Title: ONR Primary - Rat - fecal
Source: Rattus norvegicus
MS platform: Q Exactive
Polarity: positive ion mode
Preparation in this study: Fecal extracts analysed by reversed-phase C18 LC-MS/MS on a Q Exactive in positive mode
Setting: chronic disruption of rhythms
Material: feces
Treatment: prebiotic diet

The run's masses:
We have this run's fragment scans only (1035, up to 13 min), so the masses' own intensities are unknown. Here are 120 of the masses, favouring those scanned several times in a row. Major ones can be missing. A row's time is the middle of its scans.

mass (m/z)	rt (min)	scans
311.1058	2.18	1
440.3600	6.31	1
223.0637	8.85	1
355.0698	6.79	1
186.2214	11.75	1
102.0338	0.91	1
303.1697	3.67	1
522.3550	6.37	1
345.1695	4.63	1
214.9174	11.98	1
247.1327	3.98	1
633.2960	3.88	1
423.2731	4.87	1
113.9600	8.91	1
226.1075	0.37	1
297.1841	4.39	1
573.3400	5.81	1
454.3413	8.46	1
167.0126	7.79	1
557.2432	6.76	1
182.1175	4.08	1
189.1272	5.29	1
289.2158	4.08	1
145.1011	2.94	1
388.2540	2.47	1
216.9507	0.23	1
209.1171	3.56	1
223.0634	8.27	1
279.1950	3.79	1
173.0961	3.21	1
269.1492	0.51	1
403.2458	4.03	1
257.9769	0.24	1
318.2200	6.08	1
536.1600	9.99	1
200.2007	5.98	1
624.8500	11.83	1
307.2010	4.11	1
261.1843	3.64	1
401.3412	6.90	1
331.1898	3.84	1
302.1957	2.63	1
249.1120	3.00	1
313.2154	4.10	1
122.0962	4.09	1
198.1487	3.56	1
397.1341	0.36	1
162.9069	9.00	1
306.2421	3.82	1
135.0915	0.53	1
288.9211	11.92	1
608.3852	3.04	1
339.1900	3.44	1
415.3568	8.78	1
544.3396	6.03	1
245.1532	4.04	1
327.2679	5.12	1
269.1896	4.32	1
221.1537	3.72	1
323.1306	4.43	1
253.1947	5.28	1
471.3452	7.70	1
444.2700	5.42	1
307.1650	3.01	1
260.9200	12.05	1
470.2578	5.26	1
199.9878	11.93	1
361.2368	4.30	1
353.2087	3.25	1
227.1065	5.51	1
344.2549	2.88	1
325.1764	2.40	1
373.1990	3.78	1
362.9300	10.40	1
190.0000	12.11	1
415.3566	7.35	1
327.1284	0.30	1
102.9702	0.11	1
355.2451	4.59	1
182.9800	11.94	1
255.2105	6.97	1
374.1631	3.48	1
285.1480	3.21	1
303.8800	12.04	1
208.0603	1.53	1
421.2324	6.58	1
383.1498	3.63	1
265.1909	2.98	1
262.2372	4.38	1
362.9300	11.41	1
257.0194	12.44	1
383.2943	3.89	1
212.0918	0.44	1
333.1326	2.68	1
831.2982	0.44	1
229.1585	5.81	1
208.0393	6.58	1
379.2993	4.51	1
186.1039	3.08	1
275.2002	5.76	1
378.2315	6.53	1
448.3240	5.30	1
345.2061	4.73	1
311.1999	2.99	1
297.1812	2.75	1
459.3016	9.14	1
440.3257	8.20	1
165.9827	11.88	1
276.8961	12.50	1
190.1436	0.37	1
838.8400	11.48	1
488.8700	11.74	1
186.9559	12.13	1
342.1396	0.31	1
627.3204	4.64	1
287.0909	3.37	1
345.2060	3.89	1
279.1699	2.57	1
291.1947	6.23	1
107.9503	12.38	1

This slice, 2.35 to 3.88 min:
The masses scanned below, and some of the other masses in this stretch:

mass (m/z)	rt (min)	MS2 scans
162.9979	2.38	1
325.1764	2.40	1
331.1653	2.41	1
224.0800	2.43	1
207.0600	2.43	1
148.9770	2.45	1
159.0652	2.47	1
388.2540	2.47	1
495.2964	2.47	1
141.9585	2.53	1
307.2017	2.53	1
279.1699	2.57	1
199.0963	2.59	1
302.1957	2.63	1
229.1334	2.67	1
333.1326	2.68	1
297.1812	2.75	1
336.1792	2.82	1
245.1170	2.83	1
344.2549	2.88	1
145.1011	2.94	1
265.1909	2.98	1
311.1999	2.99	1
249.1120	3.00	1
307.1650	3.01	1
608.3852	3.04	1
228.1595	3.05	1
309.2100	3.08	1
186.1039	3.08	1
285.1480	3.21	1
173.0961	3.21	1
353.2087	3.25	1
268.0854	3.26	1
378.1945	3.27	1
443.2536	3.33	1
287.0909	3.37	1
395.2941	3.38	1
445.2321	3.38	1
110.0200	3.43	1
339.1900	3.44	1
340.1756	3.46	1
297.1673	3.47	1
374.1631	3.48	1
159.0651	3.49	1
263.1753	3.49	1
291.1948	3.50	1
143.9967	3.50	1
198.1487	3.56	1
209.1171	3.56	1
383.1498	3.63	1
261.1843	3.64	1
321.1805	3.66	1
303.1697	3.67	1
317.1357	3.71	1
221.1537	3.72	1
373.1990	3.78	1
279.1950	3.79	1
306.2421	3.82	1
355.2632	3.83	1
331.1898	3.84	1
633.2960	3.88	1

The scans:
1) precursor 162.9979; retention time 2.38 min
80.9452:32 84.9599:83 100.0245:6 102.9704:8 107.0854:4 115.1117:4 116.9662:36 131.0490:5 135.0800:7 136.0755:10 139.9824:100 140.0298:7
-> Reads as inorganic or metal-containing ion.

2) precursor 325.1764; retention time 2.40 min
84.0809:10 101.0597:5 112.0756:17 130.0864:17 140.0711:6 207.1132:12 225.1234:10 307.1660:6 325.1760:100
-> Best ion formula, uncertain: C16H25N2O5+.
Assigned peaks: 84.0809 = C5H10N+ | 101.0597 = C5H9O2+ | 112.0756 = C6H10NO+ | 130.0864 = C6H12NO2+ | 140.0711 = C7H10NO2+ | 207.1132 = C11H15N2O2+ | 225.1234 = C11H17N2O3+ | 307.1660 = C16H23N2O4+ (loss of H2O) | 325.1760 = C16H25N2O5+ (precursor)

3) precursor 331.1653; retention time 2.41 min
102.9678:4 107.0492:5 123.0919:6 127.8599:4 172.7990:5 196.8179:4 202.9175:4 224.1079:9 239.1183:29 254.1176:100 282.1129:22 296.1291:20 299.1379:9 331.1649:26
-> Best ion formula, uncertain: C18H23N2O4+.
Assigned peaks: 107.0492 = C7H7O+ | 123.0919 = C7H11N2+ | 224.1079 = C15H14NO+ | 239.1183 = C15H15N2O+ (loss of C3H8O3) | 254.1176 = C16H16NO2+ (loss of C2H7NO2) | 282.1129 = C17H16NO3+ | 296.1291 = C18H18NO3+ (loss of H2O + NH3) | 299.1379 = C17H19N2O3+ (loss of CH4O) | 331.1649 = C18H23N2O4+ (precursor)

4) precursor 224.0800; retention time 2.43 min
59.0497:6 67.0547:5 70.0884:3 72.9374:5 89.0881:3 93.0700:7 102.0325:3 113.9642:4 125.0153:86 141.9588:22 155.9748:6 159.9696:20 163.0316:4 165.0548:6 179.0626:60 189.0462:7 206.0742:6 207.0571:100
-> By mass alone: 93.0700 C7H9+, 59.0497 C3H7O+. No confident formula. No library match.

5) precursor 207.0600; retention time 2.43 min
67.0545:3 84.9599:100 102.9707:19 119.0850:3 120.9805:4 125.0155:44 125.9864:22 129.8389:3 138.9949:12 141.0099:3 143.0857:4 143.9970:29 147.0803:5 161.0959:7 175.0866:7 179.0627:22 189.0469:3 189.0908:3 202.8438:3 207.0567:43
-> Probably not a sample metabolite as such: calcium adduct ion, CaC6H17NO2S+.

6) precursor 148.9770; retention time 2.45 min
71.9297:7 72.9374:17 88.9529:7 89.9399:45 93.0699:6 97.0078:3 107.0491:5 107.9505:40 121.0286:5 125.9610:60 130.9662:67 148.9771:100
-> Reads as inorganic or metal-containing ion.

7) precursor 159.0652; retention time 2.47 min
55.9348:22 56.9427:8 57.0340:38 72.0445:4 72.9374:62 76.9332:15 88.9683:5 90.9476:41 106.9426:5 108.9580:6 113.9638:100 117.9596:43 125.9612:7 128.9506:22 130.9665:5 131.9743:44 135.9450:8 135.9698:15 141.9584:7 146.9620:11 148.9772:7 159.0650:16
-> Best ion formula, uncertain: C7H11O4+. This scan alone may not settle the call. Much of the strong signal is not assigned to this ion.

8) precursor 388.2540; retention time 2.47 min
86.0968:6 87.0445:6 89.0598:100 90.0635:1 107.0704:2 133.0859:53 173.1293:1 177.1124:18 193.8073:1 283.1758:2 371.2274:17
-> Likely Octaethylene glycol, OCCOCCOCCOCCOCCOCCOCCOCCO (C16H34O9, [M+NH4]+). Class: Organooxygen compounds.
Assigned peaks: 87.0445 = C4H7O2+ | 89.0598 = C4H9O2+ (piece *CCOCCO) | 133.0859 = C6H13O3+ (piece *CCOCCOCCO) | 177.1124 = C8H17O4+ (piece *CCOCCOCCOCCO) | 371.2274 = C16H35O9+ (loss of NH3)
Candidates for C16H34O9 [M+NH4]+, with the chance of each: Octaethylene glycol, OCCOCCOCCOCCOCCOCCOCCOCCO (90%) | none of these (10%)

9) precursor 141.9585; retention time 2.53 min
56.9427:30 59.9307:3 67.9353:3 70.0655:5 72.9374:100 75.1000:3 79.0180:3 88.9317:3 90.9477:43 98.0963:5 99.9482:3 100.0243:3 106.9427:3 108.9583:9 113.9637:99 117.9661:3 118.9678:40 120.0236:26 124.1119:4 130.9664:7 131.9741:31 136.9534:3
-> Reads as inorganic or metal-containing ion.

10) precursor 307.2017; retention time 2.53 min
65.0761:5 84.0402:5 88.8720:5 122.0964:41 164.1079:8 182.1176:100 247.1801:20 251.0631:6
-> Best ion formula, uncertain: C17H27N2O3+.
Assigned peaks: 122.0964 = C8H12N+ | 164.1079 = C10H14NO+ | 182.1176 = C10H16NO2+ | 247.1801 = C15H23N2O+ (loss of C2H4O2)

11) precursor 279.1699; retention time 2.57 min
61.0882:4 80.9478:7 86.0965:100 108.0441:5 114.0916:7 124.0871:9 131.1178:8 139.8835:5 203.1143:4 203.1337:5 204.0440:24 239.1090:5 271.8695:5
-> Ion C15H23N2O3+, likely [M+H]+ of C15H22N2O3; structure open. Class: Carboxylic acids and derivatives. This scan alone may not settle the call.
Assigned peaks: 86.0965 = C5H12N+ | 108.0441 = C6H6NO+ | 114.0916 = C6H12NO+ | 131.1178 = C6H15N2O+

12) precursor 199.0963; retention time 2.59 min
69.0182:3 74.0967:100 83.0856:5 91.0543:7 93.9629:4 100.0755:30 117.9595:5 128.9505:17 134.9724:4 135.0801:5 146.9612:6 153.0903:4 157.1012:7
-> Best ion formula, uncertain: C10H15O4+. This scan alone may not settle the call. Much of the strong signal is not assigned to this ion.

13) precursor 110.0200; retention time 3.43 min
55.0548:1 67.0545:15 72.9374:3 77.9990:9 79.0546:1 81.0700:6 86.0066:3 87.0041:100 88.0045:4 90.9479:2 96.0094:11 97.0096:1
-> Reads as inorganic or metal-containing ion. This scan alone may not settle the call.

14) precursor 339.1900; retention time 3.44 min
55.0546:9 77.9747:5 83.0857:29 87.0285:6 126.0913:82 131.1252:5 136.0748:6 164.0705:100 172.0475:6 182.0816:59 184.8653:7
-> Best ion formula, uncertain: C17H27N2O5+. This ion alone may not settle the call.
Assigned peaks: 55.0546 = C4H7+ | 83.0857 = C6H11+ | 126.0913 = C7H12NO+ | 136.0748 = C8H10NO+ | 164.0705 = C9H10NO2+ | 182.0816 = C9H12NO3+

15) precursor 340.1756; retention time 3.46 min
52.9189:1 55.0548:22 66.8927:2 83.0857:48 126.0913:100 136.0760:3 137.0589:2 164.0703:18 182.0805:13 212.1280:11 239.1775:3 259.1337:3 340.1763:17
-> Best ion formula, uncertain: C17H26NO6+. This scan alone may not settle the call.
Assigned peaks: 55.0548 = C4H7+ | 83.0857 = C6H11+ | 126.0913 = C7H12NO+ | 164.0703 = C9H10NO2+ | 182.0805 = C9H12NO3+ | 212.1280 = C11H18NO3+ | 340.1763 = C17H26NO6+ (precursor)

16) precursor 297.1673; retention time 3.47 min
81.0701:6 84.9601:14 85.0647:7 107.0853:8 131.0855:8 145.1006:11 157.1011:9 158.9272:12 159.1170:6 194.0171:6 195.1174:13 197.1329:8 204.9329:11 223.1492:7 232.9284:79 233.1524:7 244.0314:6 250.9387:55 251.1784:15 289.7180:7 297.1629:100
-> Reads as inorganic or metal-containing ion. This scan alone may not settle the call.

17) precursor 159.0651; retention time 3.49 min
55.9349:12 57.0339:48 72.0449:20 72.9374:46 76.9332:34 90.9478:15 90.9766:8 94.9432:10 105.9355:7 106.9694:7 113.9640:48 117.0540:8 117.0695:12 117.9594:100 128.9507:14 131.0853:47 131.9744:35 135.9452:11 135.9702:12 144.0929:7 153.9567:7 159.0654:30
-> Best ion formula, uncertain: C7H11O4+. This scan alone may not settle the call.

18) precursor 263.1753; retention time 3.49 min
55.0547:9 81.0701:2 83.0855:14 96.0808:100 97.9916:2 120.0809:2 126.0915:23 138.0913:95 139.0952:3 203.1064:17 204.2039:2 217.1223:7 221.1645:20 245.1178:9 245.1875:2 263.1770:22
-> Best ion formula, uncertain: C15H23N2O2+.
Assigned peaks: 55.0547 = C4H7+ | 83.0855 = C6H11+ | 96.0808 = C6H10N+ | 126.0915 = C7H12NO+ | 138.0913 = C8H12NO+ | 203.1064 = C13H15O2+ (loss of C2H8N2) | 217.1223 = C14H17O2+ (loss of CH6N2) | 221.1645 = C13H21N2O+ (loss of C2H2O) | 263.1770 = C15H23N2O2+ (precursor)

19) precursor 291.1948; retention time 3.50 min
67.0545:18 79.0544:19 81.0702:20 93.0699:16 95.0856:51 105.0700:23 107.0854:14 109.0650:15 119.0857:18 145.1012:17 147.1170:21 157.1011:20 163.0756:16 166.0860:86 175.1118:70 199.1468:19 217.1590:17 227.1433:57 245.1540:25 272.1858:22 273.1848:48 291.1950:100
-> The ion is C18H27O3+.
Assigned peaks: 67.0545 = C5H7+ | 79.0544 = C6H7+ | 81.0702 = C6H9+ | 93.0699 = C7H9+ | 95.0856 = C7H11+ | 105.0700 = C8H9+ | 107.0854 = C8H11+ | 109.0650 = C7H9O+ | 119.0857 = C9H11+ | 145.1012 = C11H13+ | 147.1170 = C11H15+ | 157.1011 = C12H13+ | 163.0756 = C10H11O2+ | 175.1118 = C12H15O+ | 217.1590 = C15H21O+ (loss of C3H6O2) | 227.1433 = C16H19O+ | 245.1540 = C16H21O2+ (loss of C2H6O) | 273.1848 = C18H25O2+ (loss of H2O) | 291.1950 = C18H27O3+ (precursor)

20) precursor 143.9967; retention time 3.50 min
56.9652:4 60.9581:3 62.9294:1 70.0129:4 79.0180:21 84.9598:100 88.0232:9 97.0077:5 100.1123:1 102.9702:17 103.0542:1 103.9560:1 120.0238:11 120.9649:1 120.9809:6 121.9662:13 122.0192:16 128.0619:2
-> Reads as inorganic or metal-containing ion. This scan alone may not settle the call.

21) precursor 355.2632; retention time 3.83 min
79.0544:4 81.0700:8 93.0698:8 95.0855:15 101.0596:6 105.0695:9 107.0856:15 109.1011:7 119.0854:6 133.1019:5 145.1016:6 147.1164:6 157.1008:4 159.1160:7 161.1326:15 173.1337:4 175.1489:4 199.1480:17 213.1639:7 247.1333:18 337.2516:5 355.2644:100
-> The ion is C24H35O2+. Class: Steroids and steroid derivatives.
Assigned peaks: 79.0544 = C6H7+ | 81.0700 = C6H9+ | 93.0698 = C7H9+ | 95.0855 = C7H11+ | 101.0596 = C5H9O2+ | 105.0695 = C8H9+ | 107.0856 = C8H11+ | 109.1011 = C8H13+ | 119.0854 = C9H11+ | 133.1019 = C10H13+ | 145.1016 = C11H13+ | 147.1164 = C11H15+ | 157.1008 = C12H13+ | 159.1160 = C12H15+ | 161.1326 = C12H17+ | 175.1489 = C13H19+ | 199.1480 = C15H19+ | 213.1639 = C16H21+ | 337.2516 = C24H33O+ (loss of H2O) | 355.2644 = C24H35O2+ (precursor)
Candidates for C24H38O4 [M+H-2H2O]+, with the chance of each: Apocholic acid, CC(CCC(=O)O)C1CCC2=C3CCC4CC(O)CCC4(C)C3CC(O)C21C (7%) | 3a,7k-chenodeoxy-cholic-acid, CC(CCC(=O)O)C1CCC2C3C(=O)CC4CC(O)CCC4(C)C3CCC12C (4%) | none of these (89%)

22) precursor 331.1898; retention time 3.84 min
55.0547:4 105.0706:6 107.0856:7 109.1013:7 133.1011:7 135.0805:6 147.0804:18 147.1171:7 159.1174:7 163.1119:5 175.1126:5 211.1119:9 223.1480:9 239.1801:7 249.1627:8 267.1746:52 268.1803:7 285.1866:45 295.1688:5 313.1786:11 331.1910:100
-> Ion C20H27O4+, likely [M+H]+ of C20H26O4; structure open.
Assigned peaks: 55.0547 = C4H7+ | 105.0706 = C8H9+ | 107.0856 = C8H11+ | 109.1013 = C8H13+ | 133.1011 = C10H13+ | 135.0805 = C9H11O+ | 147.0804 = C10H11O+ | 147.1171 = C11H15+ | 159.1174 = C12H15+ | 163.1119 = C11H15O+ | 175.1126 = C12H15O+ | 211.1119 = C15H15O+ | 223.1480 = C17H19+ | 239.1801 = C18H23+ (loss of C2H4O4) | 249.1627 = C19H21+ | 267.1746 = C19H23O+ (loss of CH2O2 + H2O) | 295.1688 = C20H23O2+ (loss of 2 H2O) | 313.1786 = C20H25O3+ (loss of H2O) | 331.1910 = C20H27O4+ (precursor)

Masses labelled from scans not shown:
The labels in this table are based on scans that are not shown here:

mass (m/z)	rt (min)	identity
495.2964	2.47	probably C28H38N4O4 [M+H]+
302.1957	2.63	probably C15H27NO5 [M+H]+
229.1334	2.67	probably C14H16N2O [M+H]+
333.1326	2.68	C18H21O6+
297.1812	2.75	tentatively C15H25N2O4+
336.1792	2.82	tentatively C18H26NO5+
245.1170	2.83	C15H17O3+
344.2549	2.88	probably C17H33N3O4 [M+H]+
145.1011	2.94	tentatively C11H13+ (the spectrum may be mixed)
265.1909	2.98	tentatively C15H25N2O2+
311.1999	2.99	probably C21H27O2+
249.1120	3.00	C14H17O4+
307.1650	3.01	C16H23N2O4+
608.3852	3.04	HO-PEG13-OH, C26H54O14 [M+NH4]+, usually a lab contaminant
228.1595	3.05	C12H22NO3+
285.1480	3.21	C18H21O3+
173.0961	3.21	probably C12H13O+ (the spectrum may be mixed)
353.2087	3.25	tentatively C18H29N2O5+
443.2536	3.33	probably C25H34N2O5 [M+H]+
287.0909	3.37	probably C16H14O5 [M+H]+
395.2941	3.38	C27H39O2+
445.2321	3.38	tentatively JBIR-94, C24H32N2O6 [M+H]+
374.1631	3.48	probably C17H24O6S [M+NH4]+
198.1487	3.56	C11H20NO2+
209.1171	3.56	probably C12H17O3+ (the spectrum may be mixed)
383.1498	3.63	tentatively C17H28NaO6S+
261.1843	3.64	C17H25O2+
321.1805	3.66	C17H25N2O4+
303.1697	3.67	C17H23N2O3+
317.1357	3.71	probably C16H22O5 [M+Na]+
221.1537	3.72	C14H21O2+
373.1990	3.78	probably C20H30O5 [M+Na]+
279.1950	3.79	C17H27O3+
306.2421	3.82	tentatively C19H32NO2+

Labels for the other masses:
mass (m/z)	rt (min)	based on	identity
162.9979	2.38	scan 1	probably an inorganic or metal-containing ion
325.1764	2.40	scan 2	tentatively C16H25N2O5+
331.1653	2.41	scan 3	tentatively C18H23N2O4+
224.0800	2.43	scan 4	unassigned
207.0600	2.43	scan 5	probably a calcium adduct ion
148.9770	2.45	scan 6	probably an inorganic or metal-containing ion
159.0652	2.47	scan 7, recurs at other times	tentatively C7H11O4+ (the spectrum may be mixed) (perhaps background, or a peak's tail)
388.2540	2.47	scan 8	likely Octaethylene glycol, C16H34O9 [M+NH4]+, usually a lab contaminant
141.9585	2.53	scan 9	probably an inorganic or metal-containing ion
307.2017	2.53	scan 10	tentatively C17H27N2O3+
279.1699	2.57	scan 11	probably C15H22N2O3 [M+H]+
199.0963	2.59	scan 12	tentatively C10H15O4+ (the spectrum may be mixed)
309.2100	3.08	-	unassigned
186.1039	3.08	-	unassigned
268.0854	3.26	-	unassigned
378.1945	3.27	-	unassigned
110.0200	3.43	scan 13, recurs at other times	probably an inorganic or metal-containing ion (perhaps background, or a peak's tail)
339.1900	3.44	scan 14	tentatively C17H27N2O5+
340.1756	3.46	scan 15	tentatively C17H26NO6+
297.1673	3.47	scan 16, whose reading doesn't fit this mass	unassigned
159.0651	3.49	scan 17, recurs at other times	tentatively C7H11O4+ (perhaps background, or a peak's tail)
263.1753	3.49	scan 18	tentatively C15H23N2O2+
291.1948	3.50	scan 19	C18H27O3+
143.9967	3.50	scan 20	probably an inorganic or metal-containing ion
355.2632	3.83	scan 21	C24H35O2+
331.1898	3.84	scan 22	probably C20H26O4 [M+H]+
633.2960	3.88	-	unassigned